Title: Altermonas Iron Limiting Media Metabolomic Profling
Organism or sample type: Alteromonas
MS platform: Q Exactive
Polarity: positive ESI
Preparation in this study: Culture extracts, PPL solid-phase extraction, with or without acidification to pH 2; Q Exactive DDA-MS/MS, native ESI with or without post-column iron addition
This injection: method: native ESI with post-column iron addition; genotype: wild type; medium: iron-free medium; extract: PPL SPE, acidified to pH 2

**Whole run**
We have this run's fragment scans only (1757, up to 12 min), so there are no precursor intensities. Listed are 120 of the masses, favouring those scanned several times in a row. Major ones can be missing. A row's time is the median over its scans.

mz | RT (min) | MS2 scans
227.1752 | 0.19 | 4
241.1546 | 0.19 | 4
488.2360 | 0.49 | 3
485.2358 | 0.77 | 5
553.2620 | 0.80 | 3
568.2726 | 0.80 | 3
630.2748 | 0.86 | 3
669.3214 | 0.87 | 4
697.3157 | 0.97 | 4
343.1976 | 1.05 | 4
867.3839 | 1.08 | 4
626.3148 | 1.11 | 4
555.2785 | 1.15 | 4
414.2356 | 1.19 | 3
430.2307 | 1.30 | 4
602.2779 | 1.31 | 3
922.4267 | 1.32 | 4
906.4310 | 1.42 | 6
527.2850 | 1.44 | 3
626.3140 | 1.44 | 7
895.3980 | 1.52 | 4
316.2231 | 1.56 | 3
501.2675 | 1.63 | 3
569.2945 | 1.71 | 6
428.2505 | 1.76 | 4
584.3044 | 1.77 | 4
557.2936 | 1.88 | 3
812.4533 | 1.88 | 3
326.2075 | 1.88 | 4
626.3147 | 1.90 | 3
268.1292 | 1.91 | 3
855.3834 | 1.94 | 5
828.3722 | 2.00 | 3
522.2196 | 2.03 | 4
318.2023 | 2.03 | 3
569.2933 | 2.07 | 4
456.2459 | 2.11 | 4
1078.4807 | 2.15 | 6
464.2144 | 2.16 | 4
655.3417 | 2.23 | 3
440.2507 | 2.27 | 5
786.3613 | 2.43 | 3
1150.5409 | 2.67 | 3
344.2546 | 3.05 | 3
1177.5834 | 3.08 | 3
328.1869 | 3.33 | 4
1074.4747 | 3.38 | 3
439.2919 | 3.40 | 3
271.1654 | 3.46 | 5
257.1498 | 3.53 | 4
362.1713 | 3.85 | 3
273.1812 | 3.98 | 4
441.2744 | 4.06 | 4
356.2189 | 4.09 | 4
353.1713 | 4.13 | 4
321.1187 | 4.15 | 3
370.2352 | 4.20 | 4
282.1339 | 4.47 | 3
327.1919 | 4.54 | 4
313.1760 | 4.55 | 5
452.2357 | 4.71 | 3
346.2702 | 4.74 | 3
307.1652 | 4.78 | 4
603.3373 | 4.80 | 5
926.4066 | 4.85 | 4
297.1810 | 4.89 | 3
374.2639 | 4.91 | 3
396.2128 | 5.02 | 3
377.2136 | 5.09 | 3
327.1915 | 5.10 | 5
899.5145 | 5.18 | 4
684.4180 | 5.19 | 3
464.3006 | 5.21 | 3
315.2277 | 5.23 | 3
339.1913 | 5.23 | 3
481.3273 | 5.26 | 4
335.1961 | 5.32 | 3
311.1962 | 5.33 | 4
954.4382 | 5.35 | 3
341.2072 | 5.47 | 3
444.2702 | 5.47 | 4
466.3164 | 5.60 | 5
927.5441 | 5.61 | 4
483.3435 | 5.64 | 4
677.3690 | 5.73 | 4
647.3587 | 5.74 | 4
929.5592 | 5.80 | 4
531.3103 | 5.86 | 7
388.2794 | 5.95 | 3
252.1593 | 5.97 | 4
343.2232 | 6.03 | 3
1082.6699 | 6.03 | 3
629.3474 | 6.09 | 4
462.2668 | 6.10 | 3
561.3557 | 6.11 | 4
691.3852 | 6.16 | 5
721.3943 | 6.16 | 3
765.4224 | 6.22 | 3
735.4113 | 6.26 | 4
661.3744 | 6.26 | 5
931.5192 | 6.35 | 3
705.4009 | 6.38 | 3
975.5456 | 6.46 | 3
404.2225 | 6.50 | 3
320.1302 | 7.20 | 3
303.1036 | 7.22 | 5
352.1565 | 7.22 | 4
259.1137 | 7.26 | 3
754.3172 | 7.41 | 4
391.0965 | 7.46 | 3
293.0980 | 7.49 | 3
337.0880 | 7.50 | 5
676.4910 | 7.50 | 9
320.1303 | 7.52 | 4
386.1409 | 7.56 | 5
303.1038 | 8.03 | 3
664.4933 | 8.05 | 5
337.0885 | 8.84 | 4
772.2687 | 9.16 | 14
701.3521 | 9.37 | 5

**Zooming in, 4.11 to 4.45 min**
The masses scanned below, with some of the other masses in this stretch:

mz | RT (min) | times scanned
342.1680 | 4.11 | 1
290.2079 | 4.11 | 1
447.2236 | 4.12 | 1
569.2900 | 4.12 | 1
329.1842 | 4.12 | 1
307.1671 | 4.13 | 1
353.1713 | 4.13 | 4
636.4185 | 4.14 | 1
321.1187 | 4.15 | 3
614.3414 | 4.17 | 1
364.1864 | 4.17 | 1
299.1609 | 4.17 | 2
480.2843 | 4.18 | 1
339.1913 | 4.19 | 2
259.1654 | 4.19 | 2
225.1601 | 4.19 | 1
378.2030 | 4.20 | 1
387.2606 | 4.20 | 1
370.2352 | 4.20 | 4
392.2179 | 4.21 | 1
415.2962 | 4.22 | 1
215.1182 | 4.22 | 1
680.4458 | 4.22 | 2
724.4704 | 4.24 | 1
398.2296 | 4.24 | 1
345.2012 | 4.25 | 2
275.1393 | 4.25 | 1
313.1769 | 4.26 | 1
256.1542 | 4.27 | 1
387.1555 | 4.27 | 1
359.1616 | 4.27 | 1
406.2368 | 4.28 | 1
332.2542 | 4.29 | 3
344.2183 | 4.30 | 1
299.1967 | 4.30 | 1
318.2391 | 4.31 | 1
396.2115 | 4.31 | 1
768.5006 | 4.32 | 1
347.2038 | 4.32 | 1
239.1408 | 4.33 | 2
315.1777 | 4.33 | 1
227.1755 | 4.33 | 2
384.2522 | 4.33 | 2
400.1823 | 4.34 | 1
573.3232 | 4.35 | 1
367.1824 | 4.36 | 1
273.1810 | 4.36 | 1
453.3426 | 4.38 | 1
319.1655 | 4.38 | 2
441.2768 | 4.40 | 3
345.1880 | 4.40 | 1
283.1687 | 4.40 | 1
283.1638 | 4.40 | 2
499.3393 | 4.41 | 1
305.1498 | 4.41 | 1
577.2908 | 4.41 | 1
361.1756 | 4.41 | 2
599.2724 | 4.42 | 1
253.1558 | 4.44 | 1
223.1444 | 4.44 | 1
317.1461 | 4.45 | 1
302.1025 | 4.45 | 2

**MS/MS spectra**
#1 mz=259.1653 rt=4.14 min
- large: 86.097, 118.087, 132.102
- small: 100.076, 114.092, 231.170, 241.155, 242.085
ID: C12H23N2O4+; most likely C12H22N2O4 as [M+H]+. No structure assigned. (p = 0.98). Likely class: Carboxylic acids and derivatives.
Peak formulas, by exact mass:
132.102 C6H14NO2+ loss of C6H9NO2
118.087 C5H12NO2+ loss of C7H11NO2
114.092 C6H12NO+ loss of C6H11NO3
100.076 C5H10NO+ loss of C7H13NO3
86.097 C5H12N+ loss of C7H11NO4

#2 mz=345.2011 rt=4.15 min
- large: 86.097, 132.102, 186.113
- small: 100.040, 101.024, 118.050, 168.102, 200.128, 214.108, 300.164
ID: C16H29N2O6+; most likely C16H28N2O6 as [M+H]+. No structure assigned. (p = 0.99). Likely class: Carboxylic acids and derivatives.
Peak formulas, by exact mass:
214.108 C10H16NO4+ loss of C6H13NO2
186.113 C9H16NO3+ loss of C7H13NO3
168.102 C9H14NO2+ loss of C7H15NO4
132.102 C6H14NO2+
101.024 C4H5O3+
100.040 C4H6NO2+
86.097 C5H12N+

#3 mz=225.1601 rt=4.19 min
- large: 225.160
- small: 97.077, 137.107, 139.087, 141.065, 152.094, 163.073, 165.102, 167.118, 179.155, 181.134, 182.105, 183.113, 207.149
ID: C12H21N2O2+; most likely C12H20N2O2 as [M+H]+. No structure assigned. (p = 0.82).
Peak formulas, by exact mass:
225.160 C12H21N2O2+ precursor
207.149 C12H19N2O+ loss of H2O
183.113 C9H15N2O2+ loss of C3H6
181.134 C10H17N2O+ loss of C2H4O
179.155 C11H19N2+ loss of CH2O2
167.118 C9H15N2O+ loss of C3H6O
165.102 C9H13N2O+ loss of C3H8O
141.065 C6H9N2O2+ loss of C6H12
139.087 C7H11N2O+ loss of C5H10O
137.107 C8H13N2+ loss of C4H8O2
97.077 C5H9N2+ loss of C7H12O2

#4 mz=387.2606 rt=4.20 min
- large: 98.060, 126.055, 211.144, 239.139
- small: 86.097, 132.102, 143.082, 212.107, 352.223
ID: Best ion formula, uncertain: C18H35N4O5+. (p = 0.51).
Peak formulas, by exact mass:
352.223 C18H30N3O4+ loss of H2O + NH3
239.139 C12H19N2O3+ loss of C6H16N2O2
212.107 C14H14NO+
211.144 C11H19N2O2+ loss of C7H16N2O3
132.102 C6H14NO2+
126.055 C6H8NO2+
98.060 C5H8NO+
86.097 C5H12N+

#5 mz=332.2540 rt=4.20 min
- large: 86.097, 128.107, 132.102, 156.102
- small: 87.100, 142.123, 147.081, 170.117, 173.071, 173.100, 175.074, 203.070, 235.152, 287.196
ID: C16H34N3O4+; most likely C16H30N2O4 as [M+NH4]+. No structure assigned. (p = 0.73). Likely class: Carboxylic acids and derivatives.
Peak formulas, by exact mass:
287.196 C14H27N2O4+ loss of C2H7N
170.117 C9H16NO2+ loss of C7H18N2O2
156.102 C8H14NO2+ loss of C8H20N2O2
147.081 C10H11O+
142.123 C8H16NO+ loss of C8H18N2O3
132.102 C6H14NO2+
128.107 C7H14NO+
86.097 C5H12N+

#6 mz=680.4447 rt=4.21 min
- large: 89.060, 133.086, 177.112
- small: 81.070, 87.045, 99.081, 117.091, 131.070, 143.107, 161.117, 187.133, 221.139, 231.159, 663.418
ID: [M+NH4]+ of C30H62O15; a weak lead is OCCOCCOCCOCCOCCOCCOCCCCOCCOCCOCCOCCOCCOCCOCCO or something close to it. (p = 0.52). Likely class: Organooxygen compounds.
Peak formulas, by exact mass:
663.418 C30H63O15+ loss of NH3
231.159 C12H23O4+
187.133 C10H19O3+
177.112 C8H17O4+
143.107 C8H15O2+
133.086 C6H13O3+
131.070 C6H11O3+
117.091 C6H13O2+
99.081 C6H11O+
89.060 C4H9O2+
87.045 C4H7O2+
81.070 C6H9+

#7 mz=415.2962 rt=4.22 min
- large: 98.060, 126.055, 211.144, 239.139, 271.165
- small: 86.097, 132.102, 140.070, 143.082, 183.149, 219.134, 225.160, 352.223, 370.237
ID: Low-mass fragments fit 132.102 C6H14NO2+, 126.055 C6H8NO2+, 98.060 C5H8NO+, 86.097 C5H12N+. Ranked ion formulas (unconfirmed): C25H39N2O3+ 0.42. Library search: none.

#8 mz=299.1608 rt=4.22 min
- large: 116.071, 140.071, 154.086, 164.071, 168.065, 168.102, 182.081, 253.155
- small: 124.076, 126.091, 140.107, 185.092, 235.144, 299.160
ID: Ion formula C14H23N2O5+; adduct and structure open. (p = 0.93).
Peak formulas, by exact mass:
299.160 C14H23N2O5+ precursor
253.155 C13H21N2O3+ loss of CH2O2
235.144 C13H19N2O2+ loss of CH2O2 + H2O
185.092 C8H13N2O3+ loss of C6H10O2
182.081 C9H12NO3+ loss of C5H11NO2
168.102 C9H14NO2+ loss of C5H9NO3
168.065 C8H10NO3+ loss of C6H13NO2
164.071 C9H10NO2+ loss of C5H13NO3
154.086 C8H12NO2+ loss of C6H11NO3
140.107 C8H14NO+ loss of C6H9NO4
140.071 C7H10NO2+ loss of C7H13NO3
126.091 C7H12NO+ loss of C7H11NO4
124.076 C7H10NO+ loss of C7H13NO4
116.071 C5H10NO2+ loss of C9H13NO3

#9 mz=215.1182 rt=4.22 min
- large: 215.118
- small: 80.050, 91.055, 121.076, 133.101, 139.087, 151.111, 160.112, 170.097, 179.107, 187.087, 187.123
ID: Ion formula C13H15N2O+; adduct and structure open. (p = 1.00).
Peak formulas, by exact mass:
215.118 C13H15N2O+ precursor
187.123 C12H15N2+ loss of CO
187.087 C11H11N2O+ loss of C2H4
170.097 C12H12N+ loss of CH3NO
160.112 C11H14N+ loss of C2HNO
139.087 C7H11N2O+ loss of C6H4
133.101 C10H13+ loss of C3H2N2O
121.076 C7H9N2+ loss of C6H6O
91.055 C7H7+ loss of C6H8N2O
80.050 C5H6N+ loss of C8H9NO

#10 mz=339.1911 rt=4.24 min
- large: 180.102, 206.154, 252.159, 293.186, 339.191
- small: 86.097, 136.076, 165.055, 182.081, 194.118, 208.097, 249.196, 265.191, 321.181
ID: C17H27N2O5+; most likely C17H26N2O5 as [M+H]+. No structure assigned. (p = 0.88). Likely class: Carboxylic acids and derivatives.
Peak formulas, by exact mass:
339.191 C17H27N2O5+ precursor
321.181 C17H25N2O4+ loss of H2O
293.186 C16H25N2O3+ loss of CH2O2
265.191 C15H25N2O2+ loss of C2H2O3
252.159 C14H22NO3+ loss of C3H5NO2
249.196 C15H25N2O+ loss of C2H2O4
208.097 C11H14NO3+ loss of C6H13NO2
206.154 C13H20NO+ loss of C4H7NO4
194.118 C11H16NO2+ loss of C6H11NO3
182.081 C9H12NO3+ loss of C8H15NO2
180.102 C10H14NO2+ loss of C7H13NO3
165.055 C9H9O3+ loss of C8H18N2O2
136.076 C8H10NO+
86.097 C5H12N+

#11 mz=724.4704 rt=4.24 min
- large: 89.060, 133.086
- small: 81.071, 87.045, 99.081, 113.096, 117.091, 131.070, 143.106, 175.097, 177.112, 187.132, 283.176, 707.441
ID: Best ion formula, uncertain: C32H70NO16+. (p = 0.59).
Chance of each structure for C32H66O16 [M+NH4]+:
OCCOCCOCCOCCOCCOCCOCCOCCCCOCCOCCOCCOCCOCCOCCOCCO (in silico): 0.11
CCOCCOCCOCCOCCOCCOCCOCCOCCOCCOCCOCCOCCOCCOCCOCCO: 0.04
not listed: 0.85
Peak formulas, by exact mass:
707.441 C32H67O16+ loss of NH3
187.132 C10H19O3+
177.112 C8H17O4+
143.106 C8H15O2+
133.086 C6H13O3+
131.070 C6H11O3+
117.091 C6H13O2+
113.096 C7H13O+
99.081 C6H11O+
89.060 C4H9O2+
87.045 C4H7O2+
81.071 C6H9+

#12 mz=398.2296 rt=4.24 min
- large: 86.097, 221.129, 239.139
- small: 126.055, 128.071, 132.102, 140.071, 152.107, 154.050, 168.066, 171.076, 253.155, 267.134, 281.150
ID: C19H32N3O6+; most likely C19H31N3O6 as [M+H]+. No structure assigned. (p = 0.94). Likely class: Carboxylic acids and derivatives.
Peak formulas, by exact mass:
281.150 C14H21N2O4+ loss of C5H11NO2
267.134 C13H19N2O4+ loss of C6H13NO2
253.155 C13H21N2O3+ loss of C6H11NO3
239.139 C12H19N2O3+ loss of C7H13NO3
221.129 C12H17N2O2+ loss of C7H15NO4
171.076 C7H11N2O3+
168.066 C8H10NO3+
154.050 C7H8NO3+
152.107 C9H14NO+
140.071 C7H10NO2+
132.102 C6H14NO2+
128.071 C6H10NO2+
126.055 C6H8NO2+
86.097 C5H12N+

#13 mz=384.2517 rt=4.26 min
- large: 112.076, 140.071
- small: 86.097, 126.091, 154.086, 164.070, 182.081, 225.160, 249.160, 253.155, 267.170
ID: C19H34N3O5+; most likely C19H33N3O5 as [M+H]+. No structure assigned. (p = 0.96).
Peak formulas, by exact mass:
267.170 C14H23N2O3+ loss of C5H11NO2
253.155 C13H21N2O3+ loss of C6H13NO2
225.160 C12H21N2O2+ loss of C7H13NO3
182.081 C9H12NO3+
154.086 C8H12NO2+
140.071 C7H10NO2+
112.076 C6H10NO+

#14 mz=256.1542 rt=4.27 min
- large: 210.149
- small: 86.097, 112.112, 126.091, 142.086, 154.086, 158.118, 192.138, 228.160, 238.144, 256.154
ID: C13H22NO4+; most likely C13H21NO4 as [M+H]+. No structure assigned. (p = 0.89). Likely class: Carboxylic acids and derivatives.
Peak formulas, by exact mass:
256.154 C13H22NO4+ precursor
238.144 C13H20NO3+ loss of H2O
228.160 C12H22NO3+ loss of CO
210.149 C12H20NO2+ loss of CH2O2
154.086 C8H12NO2+ loss of C5H10O2
142.086 C7H12NO2+ loss of C6H10O2
126.091 C7H12NO+ loss of C6H10O3
112.112 C7H14N+ loss of C6H8O4

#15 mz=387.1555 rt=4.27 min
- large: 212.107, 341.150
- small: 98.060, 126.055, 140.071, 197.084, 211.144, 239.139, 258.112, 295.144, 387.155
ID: C20H23N2O6+; most likely C20H22N2O6 as [M+H]+. No structure assigned. (p = 0.79).
Chance of each structure for C20H22N2O6 [M+H]+:
Cc1ccc(C(=O)c2ccc(CC(=O)NC(CCC(=O)O)C(=O)O)n2C)cc1: 0.45
not listed: 0.55
Peak formulas, by exact mass:
387.155 C20H23N2O6+ precursor
341.150 C19H21N2O4+ loss of CH2O2
258.112 C15H16NO3+ loss of C5H7NO3
212.107 C14H14NO+ loss of C6H9NO5

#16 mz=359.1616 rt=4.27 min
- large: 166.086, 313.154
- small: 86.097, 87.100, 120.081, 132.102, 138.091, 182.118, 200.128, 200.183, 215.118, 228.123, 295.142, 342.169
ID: C19H23N2O5+; most likely C19H22N2O5 as [M+H]+. No structure assigned. (p = 0.77).
Peak formulas, by exact mass:
313.154 C18H21N2O3+ loss of CH2O2
215.118 C13H15N2O+ loss of C6H8O4
200.128 C10H18NO3+ loss of C9H5NO2
166.086 C9H12NO2+ loss of C10H11NO3
138.091 C8H12NO+
120.081 C8H10N+
86.097 C5H12N+

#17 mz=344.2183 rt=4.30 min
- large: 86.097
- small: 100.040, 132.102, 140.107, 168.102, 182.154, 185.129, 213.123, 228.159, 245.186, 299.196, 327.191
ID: C16H30N3O5+; most likely C16H29N3O5 as [M+H]+. No structure assigned. (p = 0.86). Likely class: Carboxylic acids and derivatives.
Peak formulas, by exact mass:
327.191 C16H27N2O5+ loss of NH3
299.196 C15H27N2O4+ loss of CH3NO
245.186 C12H25N2O3+ loss of C4H5NO2
213.123 C10H17N2O3+ loss of C6H13NO2
185.129 C9H17N2O2+ loss of C7H13NO3
168.102 C9H14NO2+ loss of C7H16N2O3
132.102 C6H14NO2+
100.040 C4H6NO2+
86.097 C5H12N+

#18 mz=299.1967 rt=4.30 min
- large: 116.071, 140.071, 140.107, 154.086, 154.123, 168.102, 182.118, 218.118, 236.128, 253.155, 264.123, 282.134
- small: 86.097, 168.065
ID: C15H27N2O4+; most likely C15H26N2O4 as [M+H]+. No structure assigned. (p = 0.93). Likely class: Carboxylic acids and derivatives.
Peak formulas, by exact mass:
253.155 C13H21N2O3+ loss of C2H6O
236.128 C13H18NO3+
218.118 C13H16NO2+
182.118 C10H16NO2+ loss of C5H11NO2
168.102 C9H14NO2+ loss of C6H13NO2
168.065 C8H10NO3+ loss of C7H17NO
154.123 C9H16NO+ loss of C6H11NO3
154.086 C8H12NO2+ loss of C7H15NO2
140.107 C8H14NO+ loss of C7H13NO3
140.071 C7H10NO2+ loss of C8H17NO2
116.071 C5H10NO2+ loss of C10H17NO2
86.097 C5H12N+

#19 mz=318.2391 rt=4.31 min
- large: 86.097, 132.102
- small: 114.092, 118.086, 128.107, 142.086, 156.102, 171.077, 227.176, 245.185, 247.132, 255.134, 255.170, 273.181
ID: Mass differences fit C2H7N to 273.181. Low-mass fragments fit 132.102 C6H14NO2+, 114.092 C6H12NO+, 86.097 C5H12N+. Commonly read as 86.097 (leucine or isoleucine immonium), though other structures fit. Ranked ion formulas (unconfirmed): C15H32N3O4+ 0.39. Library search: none.

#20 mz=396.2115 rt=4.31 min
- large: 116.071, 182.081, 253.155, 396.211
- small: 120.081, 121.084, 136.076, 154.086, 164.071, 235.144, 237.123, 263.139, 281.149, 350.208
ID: C19H30N3O6+; most likely C19H29N3O6 as [M+H]+. No structure assigned. This scan alone may not settle the call. (p = 0.72).
Peak formulas, by exact mass:
396.211 C19H30N3O6+ precursor
350.208 C18H28N3O4+ loss of CH2O2
281.149 C14H21N2O4+ loss of C5H9NO2
263.139 C14H19N2O3+ loss of C5H11NO3
253.155 C13H21N2O3+ loss of C6H9NO3
237.123 C12H17N2O3+ loss of C7H13NO3
235.144 C13H19N2O2+ loss of C6H11NO4
182.081 C9H12NO3+
164.071 C9H10NO2+
154.086 C8H12NO2+
136.076 C8H10NO+
120.081 C8H10N+
116.071 C5H10NO2+

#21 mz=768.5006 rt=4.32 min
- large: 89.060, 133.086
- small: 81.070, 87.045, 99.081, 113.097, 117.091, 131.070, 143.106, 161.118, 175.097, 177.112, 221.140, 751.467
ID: C34H74NO17+; most likely C34H70O17 as [M+NH4]+. No structure assigned. (p = 0.92). Likely class: Organooxygen compounds.
Chance of each structure for C34H70O17 [M+NH4]+:
CCC(CO)(COCCOCCOCCOCCOCCOCCOCCO)COCCOCCOCCOCCOCCOCCOCCO (in silico): 0.07
CCC(COCCOCCOCCOCCO)(COCCOCCOCCOCCOCCO)COCCOCCOCCOCCOCCO (in silico): 0.04
not listed: 0.89
Peak formulas, by exact mass:
751.467 C34H71O17+ loss of NH3
177.112 C8H17O4+
143.106 C8H15O2+
133.086 C6H13O3+
131.070 C6H11O3+
117.091 C6H13O2+
113.097 C7H13O+
99.081 C6H11O+
89.060 C4H9O2+
87.045 C4H7O2+
81.070 C6H9+

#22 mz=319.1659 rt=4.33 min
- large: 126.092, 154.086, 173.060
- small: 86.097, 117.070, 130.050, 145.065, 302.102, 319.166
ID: C17H23N2O4+; most likely C17H22N2O4 as [M+H]+. No structure assigned. (p = 0.97). Likely class: Carboxylic acids and derivatives.
Peak formulas, by exact mass:
319.166 C17H23N2O4+ precursor
173.060 C11H9O2+ loss of C6H14N2O2
154.086 C8H12NO2+ loss of C9H11NO2
126.092 C7H12NO+ loss of C10H11NO3
117.070 C9H9+

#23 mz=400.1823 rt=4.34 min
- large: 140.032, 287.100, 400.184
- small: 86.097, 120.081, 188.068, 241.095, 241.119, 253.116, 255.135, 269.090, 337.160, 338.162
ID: C19H27N3NaO5+; most likely C19H27N3O5 as [M+Na]+. No structure assigned. (p = 0.97).
Peak formulas, by exact mass:
400.184 C19H27N3NaO5+ precursor
287.100 C13H16N2NaO4+ loss of C6H11NO
253.116 C10H18N2NaO4+ loss of C9H9NO
241.095 C12H14N2NaO2+ loss of C7H13NO3
188.068 C9H11NNaO2+
140.032 C4H7NNaO3+
86.097 C5H12N+

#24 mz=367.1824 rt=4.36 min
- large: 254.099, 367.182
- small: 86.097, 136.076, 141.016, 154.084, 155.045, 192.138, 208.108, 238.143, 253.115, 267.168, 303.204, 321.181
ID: C16H28N2NaO6+; most likely C16H28N2O6 as [M+Na]+. No structure assigned. (p = 0.97). Likely class: Carboxylic acids and derivatives.
Peak formulas, by exact mass:
367.182 C16H28N2NaO6+ precursor
267.168 C12H24N2NaO3+ loss of C4H4O3
254.099 C10H17NNaO5+ loss of C6H11NO
238.143 C13H20NO3+ loss of C3H8NNaO3
192.138 C12H18NO+ loss of C4H10NNaO5
154.084 C6H13NNaO2+
141.016 C4H6NaO4+
136.076 C8H10NO+
86.097 C5H12N+

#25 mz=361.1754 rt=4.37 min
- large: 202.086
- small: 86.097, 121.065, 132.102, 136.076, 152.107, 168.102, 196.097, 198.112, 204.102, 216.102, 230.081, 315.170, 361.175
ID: C19H25N2O5+; most likely C19H24N2O5 as [M+H]+. No structure assigned. (p = 0.79).
Peak formulas, by exact mass:
361.175 C19H25N2O5+ precursor
315.170 C18H23N2O3+ loss of CH2O2
216.102 C13H14NO2+ loss of C6H11NO3
202.086 C12H12NO2+ loss of C7H13NO3
168.102 C9H14NO2+ loss of C10H11NO3
152.107 C9H14NO+
136.076 C8H10NO+
121.065 C8H9O+
86.097 C5H12N+

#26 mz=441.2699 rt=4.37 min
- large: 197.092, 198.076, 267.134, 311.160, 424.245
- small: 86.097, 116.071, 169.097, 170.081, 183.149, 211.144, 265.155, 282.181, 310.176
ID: C21H37N4O6+; most likely C21H36N4O6 as [M+H]+. No structure assigned. (p = 0.93). Likely class: Carboxylic acids and derivatives.
Peak formulas, by exact mass:
424.245 C21H34N3O6+ loss of NH3
311.160 C15H23N2O5+ loss of C6H14N2O
310.176 C15H24N3O4+ loss of C6H13NO2
282.181 C14H24N3O3+ loss of C7H13NO3
267.134 C13H19N2O4+ loss of C8H18N2O2
265.155 C14H21N2O3+ loss of C7H16N2O3
211.144 C11H19N2O2+
198.076 C9H12NO4+
197.092 C9H13N2O3+
183.149 C10H19N2O+
170.081 C8H12NO3+
169.097 C8H13N2O2+
116.071 C5H10NO2+
86.097 C5H12N+

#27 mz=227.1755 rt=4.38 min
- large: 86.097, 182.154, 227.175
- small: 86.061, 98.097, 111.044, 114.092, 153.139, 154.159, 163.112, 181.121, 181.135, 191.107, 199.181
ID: Ion formula C12H23N2O2+; adduct and structure open. (p = 1.00). Likely class: Carboxylic acids and derivatives.
Peak formulas, by exact mass:
227.175 C12H23N2O2+ precursor
199.181 C11H23N2O+ loss of CO
182.154 C11H20NO+ loss of CH3NO
154.159 C10H20N+ loss of C2H3NO2
114.092 C6H12NO+ loss of C6H11NO
111.044 C6H7O2+ loss of C6H16N2
86.097 C5H12N+ loss of C7H11NO2
86.061 C4H8NO+ loss of C8H15NO

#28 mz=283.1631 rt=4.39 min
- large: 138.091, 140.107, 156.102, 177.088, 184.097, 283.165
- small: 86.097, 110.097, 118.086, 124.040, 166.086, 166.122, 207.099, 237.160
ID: C14H23N2O4+; most likely C14H22N2O4 as [M+H]+. No structure assigned. (p = 0.74).
Peak formulas, by exact mass:
283.165 C14H23N2O4+ precursor
237.160 C13H21N2O2+ loss of CH2O2
184.097 C9H14NO3+ loss of C5H9NO
166.122 C10H16NO+ loss of C4H7NO3
166.086 C9H12NO2+ loss of C5H11NO2
156.102 C8H14NO2+ loss of C6H9NO2
140.107 C8H14NO+ loss of C6H9NO3
138.091 C8H12NO+ loss of C6H11NO3
124.040 C6H6NO2+ loss of C8H17NO2
118.086 C5H12NO2+ loss of C9H11NO2
110.097 C7H12N+ loss of C7H11NO4
86.097 C5H12N+ loss of C9H11NO4

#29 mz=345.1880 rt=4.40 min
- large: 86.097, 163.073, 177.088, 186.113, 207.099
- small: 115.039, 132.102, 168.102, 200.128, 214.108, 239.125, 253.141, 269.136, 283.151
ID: Low-mass fragments fit 132.102 C6H14NO2+, 86.097 C5H12N+. Commonly read as 86.097 (leucine or isoleucine immonium), though other structures fit. No confident formula. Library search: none.

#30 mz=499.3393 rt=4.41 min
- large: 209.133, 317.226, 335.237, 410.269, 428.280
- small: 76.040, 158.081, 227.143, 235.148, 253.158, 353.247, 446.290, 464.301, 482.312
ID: C26H47N2O7+; most likely C26H43NO7 as [M+NH4]+. No structure assigned. (p = 0.77). Likely class: Steroids and steroid derivatives.
Peak formulas, by exact mass:
482.312 C26H44NO7+ loss of NH3
464.301 C26H42NO6+ loss of H2O + NH3
446.290 C26H40NO5+ loss of 2 H2O + NH3
428.280 C26H38NO4+
410.269 C26H36NO3+
353.247 C24H33O2+
335.237 C24H31O+
253.158 C18H21O+
235.148 C18H19+
227.143 C16H19O+
209.133 C16H17+
158.081 C7H12NO3+
76.040 C2H6NO2+

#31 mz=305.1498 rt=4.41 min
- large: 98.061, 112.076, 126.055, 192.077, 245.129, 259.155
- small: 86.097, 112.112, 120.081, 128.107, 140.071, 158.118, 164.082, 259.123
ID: C16H21N2O4+; most likely C16H20N2O4 as [M+H]+. No structure assigned. (p = 0.86). Likely class: Carboxylic acids and derivatives.
Chance of each structure for C16H20N2O4 [M+H]+:
COC(=O)C(Cc1ccccc1)NC(=O)C1CCCN1C=O: 0.21
COC(=O)C(Cc1ccccc1)NC(=O)CN1CCCC1=O: 0.09
not listed: 0.70
Peak formulas, by exact mass:
245.129 C14H17N2O2+ loss of C2H4O2
158.118 C8H16NO2+ loss of C8H5NO2
140.071 C7H10NO2+ loss of C9H11NO2
126.055 C6H8NO2+ loss of C10H13NO2
120.081 C8H10N+ loss of C8H11NO4
112.076 C6H10NO+ loss of C10H11NO3
98.061 C5H8NO+

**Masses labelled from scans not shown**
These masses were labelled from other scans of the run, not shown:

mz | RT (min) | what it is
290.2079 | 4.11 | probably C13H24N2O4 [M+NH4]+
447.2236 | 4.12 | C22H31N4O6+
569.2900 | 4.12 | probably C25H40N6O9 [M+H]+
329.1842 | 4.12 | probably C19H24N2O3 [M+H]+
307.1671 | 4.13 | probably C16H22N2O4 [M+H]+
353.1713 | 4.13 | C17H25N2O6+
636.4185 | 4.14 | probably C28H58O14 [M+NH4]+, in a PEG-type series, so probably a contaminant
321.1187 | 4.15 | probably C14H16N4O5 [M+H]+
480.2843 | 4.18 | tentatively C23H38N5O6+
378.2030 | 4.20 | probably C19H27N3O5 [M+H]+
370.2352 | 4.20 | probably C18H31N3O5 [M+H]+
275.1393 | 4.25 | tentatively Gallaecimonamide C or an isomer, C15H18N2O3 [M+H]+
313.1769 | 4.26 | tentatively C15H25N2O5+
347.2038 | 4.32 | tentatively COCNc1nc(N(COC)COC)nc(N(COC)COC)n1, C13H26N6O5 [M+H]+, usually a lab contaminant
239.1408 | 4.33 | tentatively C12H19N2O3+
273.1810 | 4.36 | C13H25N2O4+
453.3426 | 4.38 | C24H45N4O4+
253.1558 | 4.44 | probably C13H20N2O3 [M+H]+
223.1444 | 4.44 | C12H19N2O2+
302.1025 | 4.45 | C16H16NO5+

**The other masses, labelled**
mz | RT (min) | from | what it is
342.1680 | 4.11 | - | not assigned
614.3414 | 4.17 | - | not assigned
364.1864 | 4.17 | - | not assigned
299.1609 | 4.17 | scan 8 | C14H23N2O5+
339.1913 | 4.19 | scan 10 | probably C17H26N2O5 [M+H]+
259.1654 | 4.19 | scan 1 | probably C12H22N2O4 [M+H]+
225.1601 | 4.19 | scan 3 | probably C12H20N2O2 [M+H]+
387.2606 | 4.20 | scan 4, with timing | probably [M+NH4]+ of the molecule that gives 370.2352 (C18H31N3O5)
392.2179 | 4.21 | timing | probably [M+Na]+ of the molecule that gives 370.2352 (C18H31N3O5)
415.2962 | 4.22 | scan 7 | not assigned
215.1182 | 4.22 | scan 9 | C13H15N2O+
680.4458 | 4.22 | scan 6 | tentatively OCCOCCOCCOCCOCCOCCOCCCCOCCOCCOCCOCCOCCOCCOCCO or an isomer, C30H62O15 [M+NH4]+, usually a lab contaminant
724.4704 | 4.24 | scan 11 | tentatively C32H70NO16+, in a PEG-type series, so probably a contaminant
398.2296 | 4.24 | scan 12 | probably C19H31N3O6 [M+H]+
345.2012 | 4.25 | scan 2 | probably C16H28N2O6 [M+H]+
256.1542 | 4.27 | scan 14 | probably C13H21NO4 [M+H]+
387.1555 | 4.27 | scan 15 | probably C20H22N2O6 [M+H]+
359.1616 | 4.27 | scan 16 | probably C19H22N2O5 [M+H]+
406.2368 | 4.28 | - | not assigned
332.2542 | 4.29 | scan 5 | probably C16H30N2O4 [M+NH4]+
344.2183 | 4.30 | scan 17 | probably C16H29N3O5 [M+H]+
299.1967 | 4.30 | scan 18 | probably C15H26N2O4 [M+H]+
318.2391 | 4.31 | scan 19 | not assigned
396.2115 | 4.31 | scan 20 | probably C19H29N3O6 [M+H]+
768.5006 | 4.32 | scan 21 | probably C34H70O17 [M+NH4]+
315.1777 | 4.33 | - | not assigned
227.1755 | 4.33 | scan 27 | C12H23N2O2+
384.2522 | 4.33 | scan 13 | probably C19H33N3O5 [M+H]+
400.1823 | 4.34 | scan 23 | probably C19H27N3O5 [M+Na]+
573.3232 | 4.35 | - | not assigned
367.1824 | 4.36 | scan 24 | probably C16H28N2O6 [M+Na]+
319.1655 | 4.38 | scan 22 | probably C17H22N2O4 [M+H]+
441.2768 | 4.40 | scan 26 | probably C21H36N4O6 [M+H]+
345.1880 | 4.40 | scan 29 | not assigned
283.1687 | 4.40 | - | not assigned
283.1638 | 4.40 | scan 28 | probably C14H22N2O4 [M+H]+
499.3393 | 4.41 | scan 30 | probably C26H43NO7 [M+NH4]+
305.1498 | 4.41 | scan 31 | probably C16H20N2O4 [M+H]+
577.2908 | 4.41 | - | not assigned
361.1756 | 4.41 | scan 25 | probably C19H24N2O5 [M+H]+
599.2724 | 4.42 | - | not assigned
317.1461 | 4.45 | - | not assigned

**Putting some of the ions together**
- At 4.20 min, 3 masses probably come from one molecule, C18H31N3O5: 370.2352 [M+H]+, 392.2179 [M+Na]+ and 387.2606 [M+NH4]+.